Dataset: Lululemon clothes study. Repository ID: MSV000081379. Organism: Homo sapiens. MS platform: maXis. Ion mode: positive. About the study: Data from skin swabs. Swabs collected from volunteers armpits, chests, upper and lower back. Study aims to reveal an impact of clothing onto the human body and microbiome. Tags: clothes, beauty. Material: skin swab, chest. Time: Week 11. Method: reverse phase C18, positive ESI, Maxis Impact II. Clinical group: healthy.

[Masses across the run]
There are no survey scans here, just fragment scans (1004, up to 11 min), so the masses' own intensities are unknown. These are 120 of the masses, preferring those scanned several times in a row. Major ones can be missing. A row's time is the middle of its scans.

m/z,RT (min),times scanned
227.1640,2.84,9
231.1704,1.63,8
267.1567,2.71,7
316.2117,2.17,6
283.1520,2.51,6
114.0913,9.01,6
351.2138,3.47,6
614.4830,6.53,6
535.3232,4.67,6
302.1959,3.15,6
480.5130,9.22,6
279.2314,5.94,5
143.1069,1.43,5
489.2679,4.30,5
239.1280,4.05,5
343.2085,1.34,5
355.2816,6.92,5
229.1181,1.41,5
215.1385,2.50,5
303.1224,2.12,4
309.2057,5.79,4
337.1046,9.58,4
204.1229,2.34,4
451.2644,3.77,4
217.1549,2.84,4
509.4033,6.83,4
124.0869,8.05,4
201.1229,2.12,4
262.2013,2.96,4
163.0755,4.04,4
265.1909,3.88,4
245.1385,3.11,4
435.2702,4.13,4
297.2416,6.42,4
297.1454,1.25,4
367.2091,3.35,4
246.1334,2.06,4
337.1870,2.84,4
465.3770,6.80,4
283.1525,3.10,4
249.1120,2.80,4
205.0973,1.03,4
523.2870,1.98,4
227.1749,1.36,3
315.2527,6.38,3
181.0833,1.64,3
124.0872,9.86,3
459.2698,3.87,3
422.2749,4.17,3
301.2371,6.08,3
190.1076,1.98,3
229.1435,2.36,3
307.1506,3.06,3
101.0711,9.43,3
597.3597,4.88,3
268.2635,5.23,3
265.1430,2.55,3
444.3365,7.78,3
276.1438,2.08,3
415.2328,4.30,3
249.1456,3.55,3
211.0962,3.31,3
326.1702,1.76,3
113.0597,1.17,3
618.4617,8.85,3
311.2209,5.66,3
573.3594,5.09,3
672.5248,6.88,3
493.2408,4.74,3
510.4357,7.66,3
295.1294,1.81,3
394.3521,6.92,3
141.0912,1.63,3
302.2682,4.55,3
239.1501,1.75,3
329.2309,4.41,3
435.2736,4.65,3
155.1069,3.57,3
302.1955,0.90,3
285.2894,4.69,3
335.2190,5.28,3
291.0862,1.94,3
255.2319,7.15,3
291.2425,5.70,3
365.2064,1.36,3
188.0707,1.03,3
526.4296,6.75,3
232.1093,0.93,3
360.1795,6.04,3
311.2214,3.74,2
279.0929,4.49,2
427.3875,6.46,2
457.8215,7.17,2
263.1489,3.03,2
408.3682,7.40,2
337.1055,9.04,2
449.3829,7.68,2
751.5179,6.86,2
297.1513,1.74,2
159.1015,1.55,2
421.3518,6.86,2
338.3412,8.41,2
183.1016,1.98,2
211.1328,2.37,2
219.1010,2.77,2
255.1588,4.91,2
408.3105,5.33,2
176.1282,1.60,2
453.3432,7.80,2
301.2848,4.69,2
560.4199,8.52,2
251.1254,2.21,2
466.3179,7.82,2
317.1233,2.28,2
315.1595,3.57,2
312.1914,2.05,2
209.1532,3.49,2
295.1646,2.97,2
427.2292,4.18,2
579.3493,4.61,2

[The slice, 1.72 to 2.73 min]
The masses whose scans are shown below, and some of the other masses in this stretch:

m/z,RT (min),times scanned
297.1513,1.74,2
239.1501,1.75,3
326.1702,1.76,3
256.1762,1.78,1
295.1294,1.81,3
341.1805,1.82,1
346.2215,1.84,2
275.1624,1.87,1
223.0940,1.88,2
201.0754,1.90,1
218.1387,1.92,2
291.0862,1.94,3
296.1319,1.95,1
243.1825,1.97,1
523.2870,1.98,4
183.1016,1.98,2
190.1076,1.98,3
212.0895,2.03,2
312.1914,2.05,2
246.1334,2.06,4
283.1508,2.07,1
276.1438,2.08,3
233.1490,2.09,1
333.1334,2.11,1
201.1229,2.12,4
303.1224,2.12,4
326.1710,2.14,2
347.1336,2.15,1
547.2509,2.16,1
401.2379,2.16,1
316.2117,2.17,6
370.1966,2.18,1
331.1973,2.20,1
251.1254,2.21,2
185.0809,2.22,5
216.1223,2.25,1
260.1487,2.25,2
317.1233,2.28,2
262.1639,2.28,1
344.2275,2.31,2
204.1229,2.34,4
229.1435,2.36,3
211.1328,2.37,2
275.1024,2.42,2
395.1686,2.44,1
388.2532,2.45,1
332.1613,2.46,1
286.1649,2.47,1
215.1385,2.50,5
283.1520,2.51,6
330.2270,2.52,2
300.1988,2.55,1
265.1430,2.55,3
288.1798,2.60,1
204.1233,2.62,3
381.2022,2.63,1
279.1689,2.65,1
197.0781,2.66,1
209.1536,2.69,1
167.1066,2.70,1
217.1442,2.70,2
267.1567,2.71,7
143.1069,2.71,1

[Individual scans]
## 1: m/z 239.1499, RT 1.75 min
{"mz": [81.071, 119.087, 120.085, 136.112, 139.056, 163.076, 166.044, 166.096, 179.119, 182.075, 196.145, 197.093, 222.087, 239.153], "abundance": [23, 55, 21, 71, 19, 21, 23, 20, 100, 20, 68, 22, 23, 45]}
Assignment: Precursor loses HNCO to 196.145. Fragments with one fitting formula: 81.071 C6H9+. Ranked ion formulas (unconfirmed): C11H19N4O2+ 0.18. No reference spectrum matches.

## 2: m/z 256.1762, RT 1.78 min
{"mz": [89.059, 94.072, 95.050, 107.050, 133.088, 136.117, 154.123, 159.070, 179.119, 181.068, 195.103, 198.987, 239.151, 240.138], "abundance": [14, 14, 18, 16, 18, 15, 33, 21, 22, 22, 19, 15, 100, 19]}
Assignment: Precursor loses NH3 to 239.151. Formula: undetermined. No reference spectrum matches.

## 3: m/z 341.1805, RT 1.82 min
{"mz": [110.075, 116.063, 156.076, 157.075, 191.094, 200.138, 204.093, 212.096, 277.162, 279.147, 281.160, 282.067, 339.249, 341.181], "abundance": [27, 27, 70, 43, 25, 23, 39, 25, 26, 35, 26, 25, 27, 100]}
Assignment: Precursor loses C2H4O2 to 281.160, CH2O2 + H2O to 277.162. Formula: undetermined. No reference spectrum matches.

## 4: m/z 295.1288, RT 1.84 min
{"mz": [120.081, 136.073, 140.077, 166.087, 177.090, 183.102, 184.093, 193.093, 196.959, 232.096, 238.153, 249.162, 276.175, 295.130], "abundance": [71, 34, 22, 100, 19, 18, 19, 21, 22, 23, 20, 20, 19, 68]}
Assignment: [M+H]+ of C14H18N2O5; best candidate, uncertain: Glutamylphenylalanine, NC(CCC(=O)NC(Cc1ccccc1)C(=O)O)C(=O)O. (p = 0.56). Class: Carboxylic acids and derivatives.
Structure candidates for C14H18N2O5 [M+H]+, most likely first: Glutamylphenylalanine, NC(CCC(=O)NC(Cc1ccccc1)C(=O)O)C(=O)O 56%; CC(=O)NC(CO)C(=O)NC(Cc1ccccc1)C(=O)O 8%; something else 36%
Fragment ions: m/z 120.081 C8H10N+ (loss of C6H9NO5); m/z 166.087 C9H12NO2+ (loss of C5H7NO3); m/z 177.090 C11H13O2+ (loss of C3H6N2O3); m/z 183.102 C10H15O3+ (loss of C4H4N2O2); m/z 232.096 C13H14NO3+ (loss of CH5NO2); m/z 295.130 precursor

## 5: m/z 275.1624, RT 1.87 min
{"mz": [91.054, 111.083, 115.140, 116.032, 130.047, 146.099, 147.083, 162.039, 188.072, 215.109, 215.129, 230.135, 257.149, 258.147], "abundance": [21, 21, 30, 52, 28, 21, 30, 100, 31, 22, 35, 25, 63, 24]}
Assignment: Ion formula C12H23N2O5+; adduct and structure open. A better scan would help confirm this. Some main peaks are unassigned, so the spectrum may be mixed.

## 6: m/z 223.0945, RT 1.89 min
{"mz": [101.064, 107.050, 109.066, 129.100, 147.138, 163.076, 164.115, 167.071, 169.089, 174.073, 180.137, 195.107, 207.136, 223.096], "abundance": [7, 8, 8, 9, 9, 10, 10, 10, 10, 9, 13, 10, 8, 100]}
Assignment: Formula: undetermined. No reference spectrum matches.

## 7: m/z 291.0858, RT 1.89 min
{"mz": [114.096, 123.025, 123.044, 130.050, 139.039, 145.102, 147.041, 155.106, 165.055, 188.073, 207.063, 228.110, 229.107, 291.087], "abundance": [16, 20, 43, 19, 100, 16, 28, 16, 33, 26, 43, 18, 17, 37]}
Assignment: Tentatively epicatechin, Oc1cc(O)c2c(c1)OC(c1ccc(O)c(O)c1)C(O)C2 or a related isomer (C15H14O6, [M+H]+). Some main peaks are unassigned, so the spectrum may be mixed.

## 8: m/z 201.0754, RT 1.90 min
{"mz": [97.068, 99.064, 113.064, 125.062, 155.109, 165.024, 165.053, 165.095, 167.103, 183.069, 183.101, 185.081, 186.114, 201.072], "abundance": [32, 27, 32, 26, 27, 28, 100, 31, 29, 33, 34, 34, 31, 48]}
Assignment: Ion formula probably C9H13O5+. Some main peaks are unassigned, so the spectrum may be mixed.

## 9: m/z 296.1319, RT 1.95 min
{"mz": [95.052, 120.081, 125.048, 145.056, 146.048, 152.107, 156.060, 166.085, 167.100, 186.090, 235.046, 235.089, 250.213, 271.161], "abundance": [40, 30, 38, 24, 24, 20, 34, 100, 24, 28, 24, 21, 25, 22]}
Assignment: Tentatively Glutamylphenylalanine, NC(CCC(=O)NC(Cc1ccccc1)C(=O)O)C(=O)O or a related isomer (C14H18N2O5, [M+H]+). The selected precursor is its M+1 isotope peak. (p = 0.51)

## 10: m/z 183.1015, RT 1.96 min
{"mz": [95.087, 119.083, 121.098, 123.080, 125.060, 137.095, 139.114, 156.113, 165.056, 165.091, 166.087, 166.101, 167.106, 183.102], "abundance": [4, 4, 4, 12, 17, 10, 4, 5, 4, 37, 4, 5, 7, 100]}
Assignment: Ion C10H15O3+, likely [M+H]+ of C10H14O3; structure open. A better scan would help confirm this. (p = 0.81).
Fragment ions: m/z 95.087 C7H11+ (loss of C3H4O3); m/z 123.080 C8H11O+ (loss of C2H4O2); m/z 125.060 C7H9O2+ (loss of C3H6O); m/z 137.095 C9H13O+ (loss of CH2O2); m/z 165.091 C10H13O2+ (loss of H2O); m/z 183.102 precursor

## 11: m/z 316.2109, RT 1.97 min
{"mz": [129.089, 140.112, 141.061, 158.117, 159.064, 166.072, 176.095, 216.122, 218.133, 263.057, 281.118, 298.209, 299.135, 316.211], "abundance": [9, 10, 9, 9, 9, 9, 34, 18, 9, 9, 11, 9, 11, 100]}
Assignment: Ion formula probably C16H30NO5+.

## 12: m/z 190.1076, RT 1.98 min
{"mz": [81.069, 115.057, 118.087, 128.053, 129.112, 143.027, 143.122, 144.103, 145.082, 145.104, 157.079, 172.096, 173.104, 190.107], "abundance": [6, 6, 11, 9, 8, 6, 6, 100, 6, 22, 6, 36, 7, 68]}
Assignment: Ion formula C8H16NO4+; adduct and structure open. A better scan would help confirm this. (p = 0.98).
Fragment ions: m/z 81.069 C6H9+ (loss of C2H7NO4); m/z 118.087 C5H12NO2+ (loss of C3H4O2); m/z 144.103 C7H14NO2+ (loss of CH2O2); m/z 172.096 C8H14NO3+ (loss of H2O); m/z 190.107 precursor

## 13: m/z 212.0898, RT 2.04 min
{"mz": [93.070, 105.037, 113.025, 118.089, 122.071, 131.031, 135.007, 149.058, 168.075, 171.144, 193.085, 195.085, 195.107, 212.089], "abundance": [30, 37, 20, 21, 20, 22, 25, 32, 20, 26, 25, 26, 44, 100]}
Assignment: Ion C8H15NNaO4+, likely [M+Na]+ of C8H15NO4; structure open. This ion alone may not settle the call. (p = 0.76).
Fragment ions: m/z 93.070 C7H9+; m/z 113.025 C5H5O3+; m/z 131.031 C3H8NaO4+ (loss of C5H7N); m/z 149.058 C7H10NaO2+ (loss of CH5NO2); m/z 212.089 precursor

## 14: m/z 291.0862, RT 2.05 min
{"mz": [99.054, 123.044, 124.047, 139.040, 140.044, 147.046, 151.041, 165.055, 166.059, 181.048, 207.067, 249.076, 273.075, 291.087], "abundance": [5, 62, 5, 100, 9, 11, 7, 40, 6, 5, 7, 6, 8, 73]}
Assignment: Tentative: epicatechin (C15H14O6, [M+H]+), Oc1cc(O)c2c(c1)OC(c1ccc(O)c(O)c1)C(O)C2, or a close isomer. Ambiguous: 3`,4,4`,5,7-Pentahydroxyflavan (Oc1cc(O)c2c(c1)OC(c1ccc(O)c(O)c1)CC2O) fits too.
Fragment ions: m/z 123.044 C7H7O2+ (loss of C8H8O4); m/z 139.040 C7H7O3+ (loss of C8H8O3); m/z 147.046 C9H7O2+ (loss of C6H8O4); m/z 165.055 C9H9O3+ (loss of C6H6O3); m/z 181.048 C9H9O4+ (loss of C6H6O2); m/z 207.067 C11H11O4+ (loss of C4H4O2); m/z 249.076 C13H13O5+ (loss of C2H2O); m/z 273.075 C15H13O5+ (loss of H2O); m/z 291.087 precursor

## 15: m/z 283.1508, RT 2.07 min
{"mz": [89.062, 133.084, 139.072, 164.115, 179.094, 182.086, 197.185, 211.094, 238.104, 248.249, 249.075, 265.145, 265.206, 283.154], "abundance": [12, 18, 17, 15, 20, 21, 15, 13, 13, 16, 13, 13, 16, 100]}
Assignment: Ion formula probably C15H23O5+. A better scan would help confirm this. Some main peaks are unassigned, so the spectrum may be mixed.

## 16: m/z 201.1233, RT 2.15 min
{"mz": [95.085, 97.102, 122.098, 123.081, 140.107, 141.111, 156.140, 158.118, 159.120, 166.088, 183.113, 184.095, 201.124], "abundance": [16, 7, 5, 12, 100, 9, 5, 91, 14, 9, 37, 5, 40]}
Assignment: Ion formula C9H17N2O3+; adduct and structure open. (p = 0.99).
Fragment ions: m/z 95.085 C7H11+ (loss of C2H6N2O3); m/z 97.102 C7H13+ (loss of C2H4N2O3); m/z 122.098 C8H12N+ (loss of CH5NO3); m/z 123.081 C8H11O+ (loss of CH6N2O2); m/z 140.107 C8H14NO+ (loss of CH3NO2); m/z 158.118 C8H16NO2+ (loss of HNCO); m/z 166.088 C9H12NO2+ (loss of H2O + NH3); m/z 183.113 C9H15N2O2+ (loss of H2O); m/z 184.095 C9H14NO3+ (loss of NH3); m/z 201.124 precursor

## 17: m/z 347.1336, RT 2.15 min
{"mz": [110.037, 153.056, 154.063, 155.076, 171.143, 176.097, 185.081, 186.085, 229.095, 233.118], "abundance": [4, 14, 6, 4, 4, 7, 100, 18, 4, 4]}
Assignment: Ion C15H23O9+, likely [M+H]+ of C15H22O9; structure open. (p = 0.92).
Fragment ions: m/z 153.056 C8H9O3+ (loss of C7H14O6); m/z 185.081 C9H13O4+ (loss of C6H10O5); m/z 229.095 C7H17O8+ (loss of C8H6O); m/z 233.118 C14H17O3+

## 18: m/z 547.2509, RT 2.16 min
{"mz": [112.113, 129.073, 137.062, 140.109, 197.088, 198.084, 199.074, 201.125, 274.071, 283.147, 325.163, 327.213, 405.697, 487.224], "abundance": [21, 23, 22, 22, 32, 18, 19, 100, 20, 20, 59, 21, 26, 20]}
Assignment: Fragments with one fitting formula: 140.109 C8H14NO+, 112.113 C7H14N+. Formula: undetermined. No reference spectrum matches.

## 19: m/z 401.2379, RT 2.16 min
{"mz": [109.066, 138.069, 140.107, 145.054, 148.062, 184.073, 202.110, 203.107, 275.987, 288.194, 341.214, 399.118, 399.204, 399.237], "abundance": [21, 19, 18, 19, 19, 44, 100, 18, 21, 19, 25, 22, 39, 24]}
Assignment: Precursor loses C2H4O2 to 341.214. Formula: undetermined. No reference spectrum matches.

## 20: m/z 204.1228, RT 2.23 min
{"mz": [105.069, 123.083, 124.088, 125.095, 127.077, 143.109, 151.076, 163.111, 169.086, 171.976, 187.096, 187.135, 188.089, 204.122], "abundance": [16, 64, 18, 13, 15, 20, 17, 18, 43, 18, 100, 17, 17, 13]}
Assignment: Ion formula C9H18NO4+; adduct and structure open. (p = 0.91).
Fragment ions: m/z 105.069 C8H9+; m/z 125.095 C8H13O+ (loss of CH5NO3); m/z 127.077 C7H11O2+ (loss of C2H7NO2); m/z 143.109 C8H15O2+ (loss of CH3NO2); m/z 151.076 C9H11O2+ (loss of 2 H2O + NH3); m/z 169.086 C9H13O3+ (loss of H2O + NH3); m/z 187.096 C9H15O4+ (loss of NH3); m/z 204.122 precursor

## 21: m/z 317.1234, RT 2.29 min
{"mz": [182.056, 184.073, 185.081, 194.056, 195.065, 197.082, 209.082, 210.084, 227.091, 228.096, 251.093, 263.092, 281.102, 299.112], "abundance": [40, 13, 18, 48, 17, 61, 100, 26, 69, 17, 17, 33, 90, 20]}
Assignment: Ion formula C14H21O8+; adduct and structure open. Possibly formed in the source. (p = 0.98).
Fragment ions: m/z 185.081 C9H13O4+ (loss of C5H8O4); m/z 195.065 C10H11O4+ (loss of C4H10O4); m/z 197.082 C10H13O4+ (loss of C4H8O4); m/z 209.082 C11H13O4+ (loss of C3H8O4); m/z 227.091 C11H15O5+ (loss of C3H6O3); m/z 251.093 C13H15O5+; m/z 263.092 C14H15O5+ (loss of 3 H2O); m/z 281.102 C14H17O6+ (loss of 2 H2O); m/z 299.112 C14H19O7+ (loss of H2O)

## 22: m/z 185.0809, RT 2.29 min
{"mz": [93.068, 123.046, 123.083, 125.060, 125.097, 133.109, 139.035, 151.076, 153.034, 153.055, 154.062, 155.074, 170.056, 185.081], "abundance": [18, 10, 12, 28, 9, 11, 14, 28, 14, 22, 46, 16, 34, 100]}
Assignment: Ion C9H13O4+, likely [M+H]+ of C9H12O4; structure open. (p = 0.91).
Structure candidates for C9H12O4 [M+H]+, most likely first: 3,4,5-Trimethoxyphenol, COc1cc(O)cc(OC)c1OC 44%; 2,4,5-trimethoxyphenol, COc1cc(OC)c(OC)cc1O 5%; 2,3,5-trimethoxyphenol, COc1cc(O)c(OC)c(OC)c1 4%; something else 47%
Fragment ions: m/z 93.068 C7H9+ (loss of C2H4O4); m/z 123.046 C7H7O2+ (loss of C2H6O2); m/z 125.060 C7H9O2+ (loss of C2H4O2); m/z 153.055 C8H9O3+ (loss of CH4O); m/z 185.081 precursor

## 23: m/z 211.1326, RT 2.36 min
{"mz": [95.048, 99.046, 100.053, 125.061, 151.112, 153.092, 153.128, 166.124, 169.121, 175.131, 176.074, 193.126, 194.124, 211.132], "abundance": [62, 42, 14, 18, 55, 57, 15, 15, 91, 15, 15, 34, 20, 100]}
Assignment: Ion formula C12H19O3+; adduct and structure open. (p = 0.94).
Fragment ions: m/z 95.048 C6H7O+ (loss of C6H12O2); m/z 99.046 C5H7O2+ (loss of C7H12O); m/z 125.061 C7H9O2+ (loss of C5H10O); m/z 151.112 C10H15O+ (loss of C2H4O2); m/z 153.092 C9H13O2+ (loss of C3H6O); m/z 153.128 C10H17O+ (loss of C2H2O2); m/z 169.121 C10H17O2+ (loss of C2H2O); m/z 211.132 precursor

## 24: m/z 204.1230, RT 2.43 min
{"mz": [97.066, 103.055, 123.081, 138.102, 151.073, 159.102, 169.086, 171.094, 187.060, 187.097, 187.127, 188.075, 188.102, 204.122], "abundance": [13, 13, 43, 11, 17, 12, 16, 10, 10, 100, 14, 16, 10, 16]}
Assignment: Ion C9H18NO4+, likely [M+NH4]+ of C9H14O4; structure open. (p = 0.92).
Structure candidates for C9H14O4 [M+NH4]+, most likely first: 5-(2-Methylpropyl)tetrahydro-2-oxo-3-furancarboxylic acid, CC(C)CC1CC(C(=O)O)C(=O)O1 12%; 5-Butyltetrahydro-2-oxo-3-furancarboxylic acid, CCCCC1CC(C(=O)O)C(=O)O1 5%; 3-(Carboxymethyl)-2,2-dimethylcyclobutanecarboxylic acid, CC1(C)C(CC(=O)O)CC1C(=O)O 3%; 4-butyl-5-oxooxolane-2-carboxylic acid, CCCCC1CC(C(=O)O)OC1=O 3%; something else 77%
Fragment ions: m/z 97.066 C6H9O+ (loss of C3H9NO3); m/z 103.055 C8H7+; m/z 123.081 C8H11O+; m/z 159.102 C8H15O3+ (loss of CH3NO); m/z 169.086 C9H13O3+ (loss of H2O + NH3); m/z 187.097 C9H15O4+ (loss of NH3); m/z 204.122 precursor

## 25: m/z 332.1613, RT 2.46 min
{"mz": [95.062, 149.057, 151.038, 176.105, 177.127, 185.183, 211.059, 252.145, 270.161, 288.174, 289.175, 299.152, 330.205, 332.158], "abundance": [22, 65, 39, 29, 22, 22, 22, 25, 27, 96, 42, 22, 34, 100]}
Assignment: Precursor loses CO2 to 288.174. Fragments with one fitting formula: 95.062 C5H7N2+. Formula: undetermined. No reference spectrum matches.

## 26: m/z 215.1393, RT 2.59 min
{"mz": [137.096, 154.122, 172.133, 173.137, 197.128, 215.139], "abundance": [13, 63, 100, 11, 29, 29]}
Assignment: Ion formula C10H19N2O3+; adduct and structure open. (p = 1.00).
Fragment ions: m/z 137.096 C9H13O+ (loss of CH6N2O2); m/z 154.122 C9H16NO+ (loss of CH3NO2); m/z 172.133 C9H18NO2+ (loss of HNCO); m/z 197.128 C10H17N2O2+ (loss of H2O); m/z 215.139 precursor

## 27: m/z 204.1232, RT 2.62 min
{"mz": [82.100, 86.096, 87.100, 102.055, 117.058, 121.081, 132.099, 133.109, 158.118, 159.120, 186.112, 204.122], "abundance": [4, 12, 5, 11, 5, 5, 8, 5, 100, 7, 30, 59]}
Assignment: Ion formula C9H18NO4+; adduct and structure open. (p = 0.92).
Fragment ions: m/z 86.096 C5H12N+ (loss of C4H6O4); m/z 102.055 C4H8NO2+ (loss of C5H10O2); m/z 158.118 C8H16NO2+ (loss of CH2O2); m/z 186.112 C9H16NO3+ (loss of H2O); m/z 204.122 precursor

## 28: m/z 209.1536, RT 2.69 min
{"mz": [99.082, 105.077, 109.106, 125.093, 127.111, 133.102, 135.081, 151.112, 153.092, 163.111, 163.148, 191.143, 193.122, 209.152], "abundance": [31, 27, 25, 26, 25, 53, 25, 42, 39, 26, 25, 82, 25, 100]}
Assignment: Ion formula C13H21O2+; adduct and structure open. (p = 0.99).
Structure candidates for C13H20O2 [M+H]+, most likely first: CC(=O)C=CC12OC1(C)CCCC2(C)C 31%; something else 69%
Fragment ions: m/z 99.082 C6H11O+ (loss of C7H10O); m/z 127.111 C8H15O+ (loss of C5H6O); m/z 133.102 C10H13+ (loss of C3H8O2); m/z 135.081 C9H11O+ (loss of C4H10O); m/z 151.112 C10H15O+ (loss of C3H6O); m/z 153.092 C9H13O2+ (loss of C4H8); m/z 163.111 C11H15O+ (loss of C2H6O); m/z 163.148 C12H19+ (loss of CH2O2); m/z 191.143 C13H19O+ (loss of H2O); m/z 193.122 C12H17O2+ (loss of CH4); m/z 209.152 precursor

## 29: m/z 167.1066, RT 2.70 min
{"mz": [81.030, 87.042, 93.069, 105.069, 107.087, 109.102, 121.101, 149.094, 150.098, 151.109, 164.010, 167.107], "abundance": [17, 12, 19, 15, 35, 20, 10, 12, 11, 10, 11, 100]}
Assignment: Ion C10H15O2+, likely [M+H]+ of C10H14O2; structure open. (p = 0.96).
Structure candidates for C10H14O2 [M+H]+, most likely first: Nepetalactone, CC1=COC(=O)C2C(C)CCC12 41%; 5-(cyclohexen-1-yl)oxolan-2-one, O=C1CCC(C2=CCCCC2)O1 8%; 2-(1,5-dimethylcyclohexa-2,4-dien-1-yl)acetic acid, CC1=CC=CC(C)(CC(=O)O)C1 4%; something else 47%
Fragment ions: m/z 87.042 C4H7O2+ (loss of C6H8); m/z 93.069 C7H9+ (loss of C3H6O2); m/z 105.069 C8H9+ (loss of C2H6O2); m/z 107.087 C8H11+ (loss of C2H4O2); m/z 109.102 C8H13+ (loss of C2H2O2); m/z 121.101 C9H13+ (loss of CH2O2); m/z 167.107 precursor

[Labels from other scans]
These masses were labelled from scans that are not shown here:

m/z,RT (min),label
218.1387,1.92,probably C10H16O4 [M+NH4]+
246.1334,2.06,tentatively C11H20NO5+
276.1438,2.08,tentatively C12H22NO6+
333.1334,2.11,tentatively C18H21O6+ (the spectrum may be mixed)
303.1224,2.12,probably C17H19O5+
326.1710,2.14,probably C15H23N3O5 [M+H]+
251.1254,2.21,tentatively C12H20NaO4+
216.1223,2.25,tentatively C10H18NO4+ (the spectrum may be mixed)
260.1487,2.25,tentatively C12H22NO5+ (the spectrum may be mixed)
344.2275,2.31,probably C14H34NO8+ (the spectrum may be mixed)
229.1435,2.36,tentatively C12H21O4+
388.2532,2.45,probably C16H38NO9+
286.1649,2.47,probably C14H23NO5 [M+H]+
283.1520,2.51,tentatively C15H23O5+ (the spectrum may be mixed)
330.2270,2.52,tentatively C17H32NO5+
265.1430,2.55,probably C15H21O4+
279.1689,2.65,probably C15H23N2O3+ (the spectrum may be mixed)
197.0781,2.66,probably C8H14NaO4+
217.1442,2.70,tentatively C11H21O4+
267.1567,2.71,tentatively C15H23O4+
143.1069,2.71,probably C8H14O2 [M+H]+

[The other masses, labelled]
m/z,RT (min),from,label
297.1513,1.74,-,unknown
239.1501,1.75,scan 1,unknown
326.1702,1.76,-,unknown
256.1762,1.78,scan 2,unknown
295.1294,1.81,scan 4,"tentatively Glutamylphenylalanine, C14H18N2O5 [M+H]+"
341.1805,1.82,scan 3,unknown
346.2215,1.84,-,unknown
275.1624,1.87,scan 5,probably C12H23N2O5+ (the spectrum may be mixed)
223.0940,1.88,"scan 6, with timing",probably [M+Na]+ of the molecule that gives 218.1387 (C10H16O4)
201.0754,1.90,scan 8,tentatively C9H13O5+ (the spectrum may be mixed)
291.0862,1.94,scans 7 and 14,"tentatively epicatechin or an isomer, C15H14O6 [M+H]+ (the spectrum may be mixed)"
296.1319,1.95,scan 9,perhaps an isotope peak of C14H19N2O5+
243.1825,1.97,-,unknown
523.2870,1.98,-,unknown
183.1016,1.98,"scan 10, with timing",probably [M+H-H2O]+ of the molecule that gives 218.1387 (C10H16O4)
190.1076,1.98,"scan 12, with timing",probably [M+H]+ of the molecule that gives 212.0895 (C8H15NO4)
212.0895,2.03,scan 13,probably C8H15NO4 [M+Na]+
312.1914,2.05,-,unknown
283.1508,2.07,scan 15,tentatively C15H23O5+ (the spectrum may be mixed)
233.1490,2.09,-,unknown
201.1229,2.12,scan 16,C9H17N2O3+
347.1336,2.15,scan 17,probably C15H22O9 [M+H]+
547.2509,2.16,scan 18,unknown
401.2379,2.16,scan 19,unknown
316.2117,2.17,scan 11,tentatively C16H30NO5+
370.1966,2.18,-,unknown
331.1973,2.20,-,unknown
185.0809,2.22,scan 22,probably C9H12O4 [M+H]+
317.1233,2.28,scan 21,C14H21O8+
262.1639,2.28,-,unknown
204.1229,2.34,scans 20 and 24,probably C9H14O4 [M+NH4]+
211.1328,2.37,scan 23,C12H19O3+
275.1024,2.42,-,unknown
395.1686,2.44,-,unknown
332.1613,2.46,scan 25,unknown
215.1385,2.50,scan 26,C10H19N2O3+
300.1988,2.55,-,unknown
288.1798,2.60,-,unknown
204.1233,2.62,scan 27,C9H18NO4+
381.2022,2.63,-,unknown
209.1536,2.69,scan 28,C13H21O2+
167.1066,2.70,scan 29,probably C10H14O2 [M+H]+

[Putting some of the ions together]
- At 1.92 min, 3 masses probably come from one molecule, C10H16O4: 218.1387 [M+NH4]+, 223.0940 [M+Na]+ and 183.1016 [M+H-H2O]+.
- At 2.03 min, 2 masses probably come from one molecule, C8H15NO4: 212.0895 [M+Na]+ and 190.1076 [M+H]+.